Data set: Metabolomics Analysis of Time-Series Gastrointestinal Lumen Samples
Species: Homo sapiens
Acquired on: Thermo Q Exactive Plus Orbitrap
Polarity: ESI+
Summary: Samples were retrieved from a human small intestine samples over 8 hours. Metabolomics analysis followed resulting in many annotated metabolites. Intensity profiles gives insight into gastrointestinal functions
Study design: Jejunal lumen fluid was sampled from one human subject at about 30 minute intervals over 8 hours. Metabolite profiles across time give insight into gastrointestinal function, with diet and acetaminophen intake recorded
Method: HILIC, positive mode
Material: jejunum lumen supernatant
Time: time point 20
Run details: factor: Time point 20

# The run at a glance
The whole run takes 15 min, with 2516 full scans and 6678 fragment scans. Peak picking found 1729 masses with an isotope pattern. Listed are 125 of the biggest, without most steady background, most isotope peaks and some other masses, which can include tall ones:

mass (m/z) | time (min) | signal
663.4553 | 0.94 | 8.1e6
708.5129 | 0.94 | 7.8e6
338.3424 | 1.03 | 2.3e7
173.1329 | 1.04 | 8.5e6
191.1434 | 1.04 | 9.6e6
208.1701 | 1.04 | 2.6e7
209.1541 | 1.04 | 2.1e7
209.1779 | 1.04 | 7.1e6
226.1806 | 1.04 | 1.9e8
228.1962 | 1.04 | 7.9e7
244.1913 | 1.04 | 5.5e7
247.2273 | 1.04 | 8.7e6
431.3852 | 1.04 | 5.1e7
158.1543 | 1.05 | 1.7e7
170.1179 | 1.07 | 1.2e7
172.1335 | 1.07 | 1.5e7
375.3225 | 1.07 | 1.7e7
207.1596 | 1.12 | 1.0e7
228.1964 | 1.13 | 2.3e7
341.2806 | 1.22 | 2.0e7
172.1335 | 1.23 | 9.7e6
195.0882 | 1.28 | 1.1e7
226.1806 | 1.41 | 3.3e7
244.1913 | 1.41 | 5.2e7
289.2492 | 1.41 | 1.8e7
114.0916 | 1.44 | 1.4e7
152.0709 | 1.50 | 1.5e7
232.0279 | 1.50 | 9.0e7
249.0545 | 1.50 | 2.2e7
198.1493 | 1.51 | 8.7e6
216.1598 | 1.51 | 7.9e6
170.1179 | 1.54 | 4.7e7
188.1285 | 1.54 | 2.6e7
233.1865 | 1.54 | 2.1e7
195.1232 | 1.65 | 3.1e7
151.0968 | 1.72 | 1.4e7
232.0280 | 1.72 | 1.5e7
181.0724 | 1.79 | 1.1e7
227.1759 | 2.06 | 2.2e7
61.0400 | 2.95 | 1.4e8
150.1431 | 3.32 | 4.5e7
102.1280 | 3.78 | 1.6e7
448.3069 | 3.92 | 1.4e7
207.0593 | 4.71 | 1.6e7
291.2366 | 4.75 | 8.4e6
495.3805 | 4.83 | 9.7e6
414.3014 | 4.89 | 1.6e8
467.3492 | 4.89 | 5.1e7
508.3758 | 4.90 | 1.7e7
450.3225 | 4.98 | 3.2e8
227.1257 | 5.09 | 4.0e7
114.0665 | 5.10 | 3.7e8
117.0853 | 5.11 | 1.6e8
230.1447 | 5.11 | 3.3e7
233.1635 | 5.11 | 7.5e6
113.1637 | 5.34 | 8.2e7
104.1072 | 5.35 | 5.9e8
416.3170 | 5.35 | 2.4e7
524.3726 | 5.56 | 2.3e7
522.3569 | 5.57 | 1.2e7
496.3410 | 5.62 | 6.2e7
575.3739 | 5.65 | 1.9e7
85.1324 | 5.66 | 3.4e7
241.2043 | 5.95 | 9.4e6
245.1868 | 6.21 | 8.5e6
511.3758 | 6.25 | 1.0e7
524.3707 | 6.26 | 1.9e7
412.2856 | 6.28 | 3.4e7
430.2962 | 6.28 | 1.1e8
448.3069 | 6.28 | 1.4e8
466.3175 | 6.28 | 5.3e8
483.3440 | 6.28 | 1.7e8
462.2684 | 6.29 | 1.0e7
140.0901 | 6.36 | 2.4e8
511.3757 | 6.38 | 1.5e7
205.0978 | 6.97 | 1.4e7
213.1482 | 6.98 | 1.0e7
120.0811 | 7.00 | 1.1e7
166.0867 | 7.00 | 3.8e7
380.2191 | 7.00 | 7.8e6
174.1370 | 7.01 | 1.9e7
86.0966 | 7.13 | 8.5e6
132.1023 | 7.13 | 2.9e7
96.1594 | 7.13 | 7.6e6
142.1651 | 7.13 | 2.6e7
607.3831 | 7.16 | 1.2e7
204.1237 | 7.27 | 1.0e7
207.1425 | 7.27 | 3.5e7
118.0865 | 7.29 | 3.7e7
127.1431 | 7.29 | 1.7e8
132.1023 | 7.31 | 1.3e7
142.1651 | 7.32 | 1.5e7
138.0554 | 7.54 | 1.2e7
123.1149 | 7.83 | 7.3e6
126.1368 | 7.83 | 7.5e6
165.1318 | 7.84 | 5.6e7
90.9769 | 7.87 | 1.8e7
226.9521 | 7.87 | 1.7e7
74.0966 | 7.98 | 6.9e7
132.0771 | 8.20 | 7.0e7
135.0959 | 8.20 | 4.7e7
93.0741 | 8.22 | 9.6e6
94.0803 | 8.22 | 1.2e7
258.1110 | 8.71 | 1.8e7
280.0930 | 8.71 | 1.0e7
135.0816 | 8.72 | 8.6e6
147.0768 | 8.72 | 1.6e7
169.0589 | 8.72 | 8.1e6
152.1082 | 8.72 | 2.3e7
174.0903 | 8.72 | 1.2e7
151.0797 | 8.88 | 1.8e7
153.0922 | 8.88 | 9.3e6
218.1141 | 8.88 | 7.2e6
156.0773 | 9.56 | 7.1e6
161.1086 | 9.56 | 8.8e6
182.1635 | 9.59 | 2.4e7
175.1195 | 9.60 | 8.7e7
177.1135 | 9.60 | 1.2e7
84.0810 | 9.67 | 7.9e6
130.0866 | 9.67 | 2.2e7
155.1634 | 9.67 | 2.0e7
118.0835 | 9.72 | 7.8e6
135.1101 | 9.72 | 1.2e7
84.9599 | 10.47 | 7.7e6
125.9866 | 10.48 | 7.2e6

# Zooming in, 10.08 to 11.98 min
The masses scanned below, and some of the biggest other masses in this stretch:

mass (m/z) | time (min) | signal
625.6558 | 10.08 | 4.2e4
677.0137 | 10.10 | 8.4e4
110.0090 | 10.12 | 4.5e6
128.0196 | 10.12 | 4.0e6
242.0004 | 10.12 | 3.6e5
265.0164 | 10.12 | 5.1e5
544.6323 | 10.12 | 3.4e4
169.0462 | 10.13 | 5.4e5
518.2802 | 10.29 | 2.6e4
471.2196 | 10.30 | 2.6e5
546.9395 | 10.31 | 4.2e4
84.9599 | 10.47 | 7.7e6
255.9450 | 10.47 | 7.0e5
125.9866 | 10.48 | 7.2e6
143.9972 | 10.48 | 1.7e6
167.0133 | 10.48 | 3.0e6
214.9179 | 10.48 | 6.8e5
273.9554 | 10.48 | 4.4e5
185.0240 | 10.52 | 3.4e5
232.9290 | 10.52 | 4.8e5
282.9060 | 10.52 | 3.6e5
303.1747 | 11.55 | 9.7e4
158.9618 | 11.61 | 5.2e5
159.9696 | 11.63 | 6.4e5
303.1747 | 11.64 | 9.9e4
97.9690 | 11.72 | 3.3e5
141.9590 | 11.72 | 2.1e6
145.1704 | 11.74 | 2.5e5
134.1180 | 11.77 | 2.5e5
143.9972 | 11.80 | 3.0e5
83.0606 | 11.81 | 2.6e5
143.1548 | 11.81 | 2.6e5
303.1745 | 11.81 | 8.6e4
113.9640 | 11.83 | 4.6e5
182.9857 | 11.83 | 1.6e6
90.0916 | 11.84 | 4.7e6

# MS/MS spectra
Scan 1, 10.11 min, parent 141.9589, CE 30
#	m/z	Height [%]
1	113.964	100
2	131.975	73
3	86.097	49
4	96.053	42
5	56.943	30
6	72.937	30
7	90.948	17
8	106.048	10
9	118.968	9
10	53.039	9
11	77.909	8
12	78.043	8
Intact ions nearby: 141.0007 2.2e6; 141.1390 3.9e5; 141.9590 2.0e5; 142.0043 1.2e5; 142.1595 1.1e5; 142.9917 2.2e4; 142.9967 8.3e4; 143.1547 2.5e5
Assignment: Likely inorganic or metal-containing ion. Estimated probability 0.80. The spectrum may be mixed.

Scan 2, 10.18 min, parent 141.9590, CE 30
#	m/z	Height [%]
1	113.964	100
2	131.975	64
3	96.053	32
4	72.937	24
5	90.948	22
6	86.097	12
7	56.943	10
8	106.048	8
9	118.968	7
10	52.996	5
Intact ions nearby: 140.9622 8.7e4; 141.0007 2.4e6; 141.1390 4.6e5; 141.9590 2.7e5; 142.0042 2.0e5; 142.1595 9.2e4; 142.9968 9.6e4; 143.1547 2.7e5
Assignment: Likely inorganic or metal-containing ion. Estimated probability 0.80. The spectrum may be mixed.

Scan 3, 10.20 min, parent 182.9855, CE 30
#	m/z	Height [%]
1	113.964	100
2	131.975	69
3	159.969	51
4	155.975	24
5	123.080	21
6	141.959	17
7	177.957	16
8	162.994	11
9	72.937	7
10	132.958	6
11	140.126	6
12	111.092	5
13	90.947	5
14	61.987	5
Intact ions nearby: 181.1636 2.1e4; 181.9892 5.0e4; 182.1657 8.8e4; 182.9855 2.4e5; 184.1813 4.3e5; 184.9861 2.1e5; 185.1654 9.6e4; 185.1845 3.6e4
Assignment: Likely inorganic or metal-containing ion. Estimated probability 0.80.

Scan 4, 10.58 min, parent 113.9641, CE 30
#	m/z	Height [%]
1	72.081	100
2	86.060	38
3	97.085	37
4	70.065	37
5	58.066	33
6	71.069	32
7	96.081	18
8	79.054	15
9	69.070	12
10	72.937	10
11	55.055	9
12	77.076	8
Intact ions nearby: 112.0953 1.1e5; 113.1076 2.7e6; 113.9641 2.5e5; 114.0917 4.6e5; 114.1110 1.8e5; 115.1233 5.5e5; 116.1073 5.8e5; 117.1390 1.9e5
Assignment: Formula: undetermined. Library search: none. The spectrum may be mixed.

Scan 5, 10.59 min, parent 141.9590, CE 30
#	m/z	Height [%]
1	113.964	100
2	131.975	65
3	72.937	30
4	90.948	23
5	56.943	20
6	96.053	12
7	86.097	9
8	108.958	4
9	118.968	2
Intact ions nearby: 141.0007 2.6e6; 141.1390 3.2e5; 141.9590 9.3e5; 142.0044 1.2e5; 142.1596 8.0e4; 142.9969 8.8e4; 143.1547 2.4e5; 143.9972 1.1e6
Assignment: Likely inorganic or metal-containing ion. Estimated probability 0.80.

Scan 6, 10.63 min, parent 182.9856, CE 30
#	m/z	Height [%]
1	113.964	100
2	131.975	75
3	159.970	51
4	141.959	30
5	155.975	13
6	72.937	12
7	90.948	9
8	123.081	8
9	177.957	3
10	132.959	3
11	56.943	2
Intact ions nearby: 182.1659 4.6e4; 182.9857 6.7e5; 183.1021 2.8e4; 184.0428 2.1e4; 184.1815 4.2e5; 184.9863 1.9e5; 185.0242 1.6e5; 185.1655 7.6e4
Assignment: Likely inorganic or metal-containing ion. Estimated probability 0.80.

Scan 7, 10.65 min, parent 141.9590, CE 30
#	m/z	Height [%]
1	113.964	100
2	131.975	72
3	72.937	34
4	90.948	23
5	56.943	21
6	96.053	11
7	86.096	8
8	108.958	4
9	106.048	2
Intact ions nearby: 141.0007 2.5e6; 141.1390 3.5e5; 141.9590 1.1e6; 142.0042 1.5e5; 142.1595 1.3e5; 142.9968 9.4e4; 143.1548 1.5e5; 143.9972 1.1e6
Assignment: Likely inorganic or metal-containing ion. Estimated probability 0.80.

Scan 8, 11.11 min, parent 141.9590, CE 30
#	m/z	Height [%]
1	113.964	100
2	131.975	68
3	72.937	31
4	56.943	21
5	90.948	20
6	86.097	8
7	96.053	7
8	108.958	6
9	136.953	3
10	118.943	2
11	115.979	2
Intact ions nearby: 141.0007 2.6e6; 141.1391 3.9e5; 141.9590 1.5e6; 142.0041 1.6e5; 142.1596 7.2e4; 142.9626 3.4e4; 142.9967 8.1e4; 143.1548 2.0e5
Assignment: Likely inorganic or metal-containing ion. Estimated probability 0.80.

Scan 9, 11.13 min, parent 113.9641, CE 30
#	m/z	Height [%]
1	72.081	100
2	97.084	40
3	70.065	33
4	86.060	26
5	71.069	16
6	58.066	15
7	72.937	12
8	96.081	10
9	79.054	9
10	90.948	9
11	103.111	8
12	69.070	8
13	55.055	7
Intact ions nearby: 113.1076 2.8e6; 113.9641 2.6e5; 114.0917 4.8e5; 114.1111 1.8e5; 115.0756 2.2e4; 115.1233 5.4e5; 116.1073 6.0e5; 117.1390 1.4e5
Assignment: Formula: undetermined. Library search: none. The spectrum may be mixed.

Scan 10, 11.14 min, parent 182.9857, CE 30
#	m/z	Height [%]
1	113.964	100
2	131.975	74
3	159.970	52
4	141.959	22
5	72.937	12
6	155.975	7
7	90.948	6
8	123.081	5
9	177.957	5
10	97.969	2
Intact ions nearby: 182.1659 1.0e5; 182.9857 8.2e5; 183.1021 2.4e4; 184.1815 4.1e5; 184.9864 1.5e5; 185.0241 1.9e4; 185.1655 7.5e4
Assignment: Likely inorganic or metal-containing ion. Estimated probability 0.80.

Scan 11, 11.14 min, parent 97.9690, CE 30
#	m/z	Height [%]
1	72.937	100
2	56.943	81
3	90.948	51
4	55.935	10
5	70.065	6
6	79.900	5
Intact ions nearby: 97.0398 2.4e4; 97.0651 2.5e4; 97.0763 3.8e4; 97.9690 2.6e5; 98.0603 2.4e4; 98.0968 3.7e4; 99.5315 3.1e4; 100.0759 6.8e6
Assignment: Likely inorganic or metal-containing ion. Estimated probability 0.80.

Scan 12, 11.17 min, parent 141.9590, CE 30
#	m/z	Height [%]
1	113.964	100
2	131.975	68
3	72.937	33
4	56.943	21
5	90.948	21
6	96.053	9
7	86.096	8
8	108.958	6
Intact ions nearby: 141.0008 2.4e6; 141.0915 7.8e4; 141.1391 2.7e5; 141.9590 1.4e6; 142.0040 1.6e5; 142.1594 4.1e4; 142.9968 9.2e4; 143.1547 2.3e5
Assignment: Likely inorganic or metal-containing ion. Estimated probability 0.80.

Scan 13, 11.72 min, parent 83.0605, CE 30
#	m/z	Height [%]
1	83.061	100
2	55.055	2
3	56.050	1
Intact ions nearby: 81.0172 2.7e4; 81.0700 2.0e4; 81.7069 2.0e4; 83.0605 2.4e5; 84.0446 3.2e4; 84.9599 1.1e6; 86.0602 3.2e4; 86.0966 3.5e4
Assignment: Ion C4H7N2+, likely [M+H]+ of C4H6N2; structure open.

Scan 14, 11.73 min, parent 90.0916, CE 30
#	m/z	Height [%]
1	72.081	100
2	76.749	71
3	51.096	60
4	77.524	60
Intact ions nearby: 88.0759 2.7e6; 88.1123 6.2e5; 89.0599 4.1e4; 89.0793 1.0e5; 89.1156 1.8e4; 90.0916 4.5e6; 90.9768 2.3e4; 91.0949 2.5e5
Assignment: Composition C4H12NO+; not identified further. This scan alone may not settle the call. Much of the strong signal is not assigned to this ion.

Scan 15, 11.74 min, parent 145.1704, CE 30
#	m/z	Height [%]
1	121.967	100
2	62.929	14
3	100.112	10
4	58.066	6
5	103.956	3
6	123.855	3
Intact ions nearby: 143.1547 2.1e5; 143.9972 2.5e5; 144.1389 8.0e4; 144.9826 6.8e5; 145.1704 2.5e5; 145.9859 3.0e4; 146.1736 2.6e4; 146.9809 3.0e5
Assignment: Ion C8H21N2+, likely [M+H]+ of C8H20N2; structure open. Much of the strong signal is not assigned to this ion. The spectrum may be mixed.

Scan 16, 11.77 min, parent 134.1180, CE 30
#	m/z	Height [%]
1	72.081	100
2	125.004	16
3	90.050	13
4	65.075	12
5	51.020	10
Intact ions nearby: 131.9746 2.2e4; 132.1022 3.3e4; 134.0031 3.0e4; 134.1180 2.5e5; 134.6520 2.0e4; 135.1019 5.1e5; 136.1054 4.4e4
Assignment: Ion C6H16NO2+, likely [M+H]+ of C6H15NO2; structure open. Estimated probability 0.89.
Peaks: 72.081 C4H10N+ (loss of C2H6O2)
Ranked candidates for C6H15NO2 [M+H]+: 2-(2-(Dimethylamino)ethoxy)ethanol, CN(C)CCOCCO 12% | 2-(3-amino-2-methylpropoxy)ethanol, CC(CN)COCCO 3% | not listed 85%

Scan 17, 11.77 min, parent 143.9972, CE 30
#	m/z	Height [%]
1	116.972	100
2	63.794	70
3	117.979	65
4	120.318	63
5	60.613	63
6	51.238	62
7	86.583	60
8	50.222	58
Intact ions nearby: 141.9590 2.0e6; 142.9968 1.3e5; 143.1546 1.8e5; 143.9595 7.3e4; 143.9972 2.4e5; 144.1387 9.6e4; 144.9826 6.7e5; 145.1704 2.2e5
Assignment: Likely inorganic or metal-containing ion. This scan alone may not settle the call. Estimated probability 0.78.

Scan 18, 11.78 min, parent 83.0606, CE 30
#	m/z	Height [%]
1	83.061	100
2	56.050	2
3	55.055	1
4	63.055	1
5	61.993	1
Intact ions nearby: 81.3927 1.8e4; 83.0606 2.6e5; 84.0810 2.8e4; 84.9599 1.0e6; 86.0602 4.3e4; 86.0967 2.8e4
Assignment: Ion C4H7N2+, likely [M+H]+ of C4H6N2; structure open.

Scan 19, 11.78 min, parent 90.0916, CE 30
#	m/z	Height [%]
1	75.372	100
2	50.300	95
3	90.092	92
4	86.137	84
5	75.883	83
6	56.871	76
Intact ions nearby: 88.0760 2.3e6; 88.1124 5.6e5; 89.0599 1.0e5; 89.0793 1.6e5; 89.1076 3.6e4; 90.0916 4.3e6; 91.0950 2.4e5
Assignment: Composition C4H12NO+; not identified further. This scan alone may not settle the call. Much of the strong signal is not assigned to this ion.

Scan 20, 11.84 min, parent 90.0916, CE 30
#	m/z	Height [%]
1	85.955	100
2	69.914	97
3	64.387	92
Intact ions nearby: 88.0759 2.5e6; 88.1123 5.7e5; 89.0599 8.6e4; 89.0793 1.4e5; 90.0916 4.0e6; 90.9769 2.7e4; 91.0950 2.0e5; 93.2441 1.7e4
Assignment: Tentative composition C4H12NO+. This scan alone may not settle the call. Much of the strong signal is not assigned to this ion.

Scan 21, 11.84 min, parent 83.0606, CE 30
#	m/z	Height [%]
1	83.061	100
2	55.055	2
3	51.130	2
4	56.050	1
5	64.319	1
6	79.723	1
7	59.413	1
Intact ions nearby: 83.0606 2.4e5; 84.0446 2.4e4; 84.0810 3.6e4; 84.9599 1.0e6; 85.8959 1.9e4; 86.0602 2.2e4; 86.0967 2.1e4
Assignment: Ion C4H7N2+, likely [M+H]+ of C4H6N2; structure open.

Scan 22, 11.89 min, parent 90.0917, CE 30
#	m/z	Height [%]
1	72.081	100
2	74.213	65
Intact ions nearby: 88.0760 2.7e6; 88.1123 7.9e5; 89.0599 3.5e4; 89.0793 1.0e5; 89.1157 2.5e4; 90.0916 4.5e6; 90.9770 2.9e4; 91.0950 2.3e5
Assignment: Ion C4H12NO+, likely [M+H]+ of C4H11NO; structure open. This scan alone may not settle the call. Estimated probability 0.80.
Peaks: 72.081 C4H10N+ (loss of H2O)
Ranked candidates for C4H11NO [M+H]+: Dimethylethanolamine, CN(C)CCO 19% | 2-(ethylamino)ethanol, CCNCCO 3% | not listed 78%

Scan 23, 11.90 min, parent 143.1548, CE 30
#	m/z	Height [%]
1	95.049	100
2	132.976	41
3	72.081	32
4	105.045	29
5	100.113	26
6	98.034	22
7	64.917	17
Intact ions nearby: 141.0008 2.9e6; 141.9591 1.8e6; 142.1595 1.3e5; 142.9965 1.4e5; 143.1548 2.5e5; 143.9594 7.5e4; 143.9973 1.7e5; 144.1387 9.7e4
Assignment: Tentative composition C8H19N2+. Much of the strong signal is not assigned to this ion.

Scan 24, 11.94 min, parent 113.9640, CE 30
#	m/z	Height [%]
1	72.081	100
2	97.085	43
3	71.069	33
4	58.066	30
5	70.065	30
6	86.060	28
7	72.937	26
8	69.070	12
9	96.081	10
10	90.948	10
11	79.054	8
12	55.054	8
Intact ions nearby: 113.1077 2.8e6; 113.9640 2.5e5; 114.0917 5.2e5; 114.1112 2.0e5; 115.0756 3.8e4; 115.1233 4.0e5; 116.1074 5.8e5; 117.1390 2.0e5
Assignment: Formula: undetermined. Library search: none. The spectrum may be mixed.

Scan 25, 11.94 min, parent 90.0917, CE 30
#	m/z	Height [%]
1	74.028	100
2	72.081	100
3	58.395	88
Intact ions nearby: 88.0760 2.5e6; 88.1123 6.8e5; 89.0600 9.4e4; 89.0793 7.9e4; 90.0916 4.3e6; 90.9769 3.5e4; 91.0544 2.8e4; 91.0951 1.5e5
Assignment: Composition C4H12NO+; not identified further. This scan alone may not settle the call. Much of the strong signal is not assigned to this ion.

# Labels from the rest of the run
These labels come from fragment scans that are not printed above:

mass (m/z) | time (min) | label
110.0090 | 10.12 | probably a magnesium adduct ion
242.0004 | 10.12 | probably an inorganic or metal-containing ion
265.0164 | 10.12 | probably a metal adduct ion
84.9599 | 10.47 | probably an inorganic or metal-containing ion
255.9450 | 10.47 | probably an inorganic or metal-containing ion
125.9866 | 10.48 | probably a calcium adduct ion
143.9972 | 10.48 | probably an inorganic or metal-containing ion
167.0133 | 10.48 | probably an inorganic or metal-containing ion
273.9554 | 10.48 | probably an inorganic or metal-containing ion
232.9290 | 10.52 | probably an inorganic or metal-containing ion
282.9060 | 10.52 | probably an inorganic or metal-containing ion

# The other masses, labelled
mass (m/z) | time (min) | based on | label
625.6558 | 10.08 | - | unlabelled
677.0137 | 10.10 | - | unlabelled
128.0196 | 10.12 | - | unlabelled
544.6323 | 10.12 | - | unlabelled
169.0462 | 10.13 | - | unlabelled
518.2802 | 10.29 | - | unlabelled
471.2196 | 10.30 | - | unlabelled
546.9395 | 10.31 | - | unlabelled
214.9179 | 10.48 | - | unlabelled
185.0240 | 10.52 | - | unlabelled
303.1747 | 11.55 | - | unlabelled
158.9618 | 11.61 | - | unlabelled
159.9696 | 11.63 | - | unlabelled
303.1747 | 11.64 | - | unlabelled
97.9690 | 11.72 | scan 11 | probably an inorganic or metal-containing ion
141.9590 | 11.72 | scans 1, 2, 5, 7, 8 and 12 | probably an inorganic or metal-containing ion
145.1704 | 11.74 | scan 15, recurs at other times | probably C8H20N2 [M+H]+ (the spectrum may be mixed) (perhaps background, or a peak's tail)
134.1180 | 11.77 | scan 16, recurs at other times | probably C6H15NO2 [M+H]+ (perhaps background, or a peak's tail)
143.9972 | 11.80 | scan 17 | probably an inorganic or metal-containing ion
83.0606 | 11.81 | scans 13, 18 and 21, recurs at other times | probably C4H6N2 [M+H]+ (perhaps background, or a peak's tail)
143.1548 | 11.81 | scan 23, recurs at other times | tentatively C8H19N2+ (the spectrum may be mixed) (perhaps background, or a peak's tail)
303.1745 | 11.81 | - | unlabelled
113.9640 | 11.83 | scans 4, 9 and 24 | unlabelled
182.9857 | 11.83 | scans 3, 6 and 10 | probably an inorganic or metal-containing ion
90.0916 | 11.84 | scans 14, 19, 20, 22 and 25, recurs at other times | probably C4H11NO [M+H]+ (perhaps background, or a peak's tail)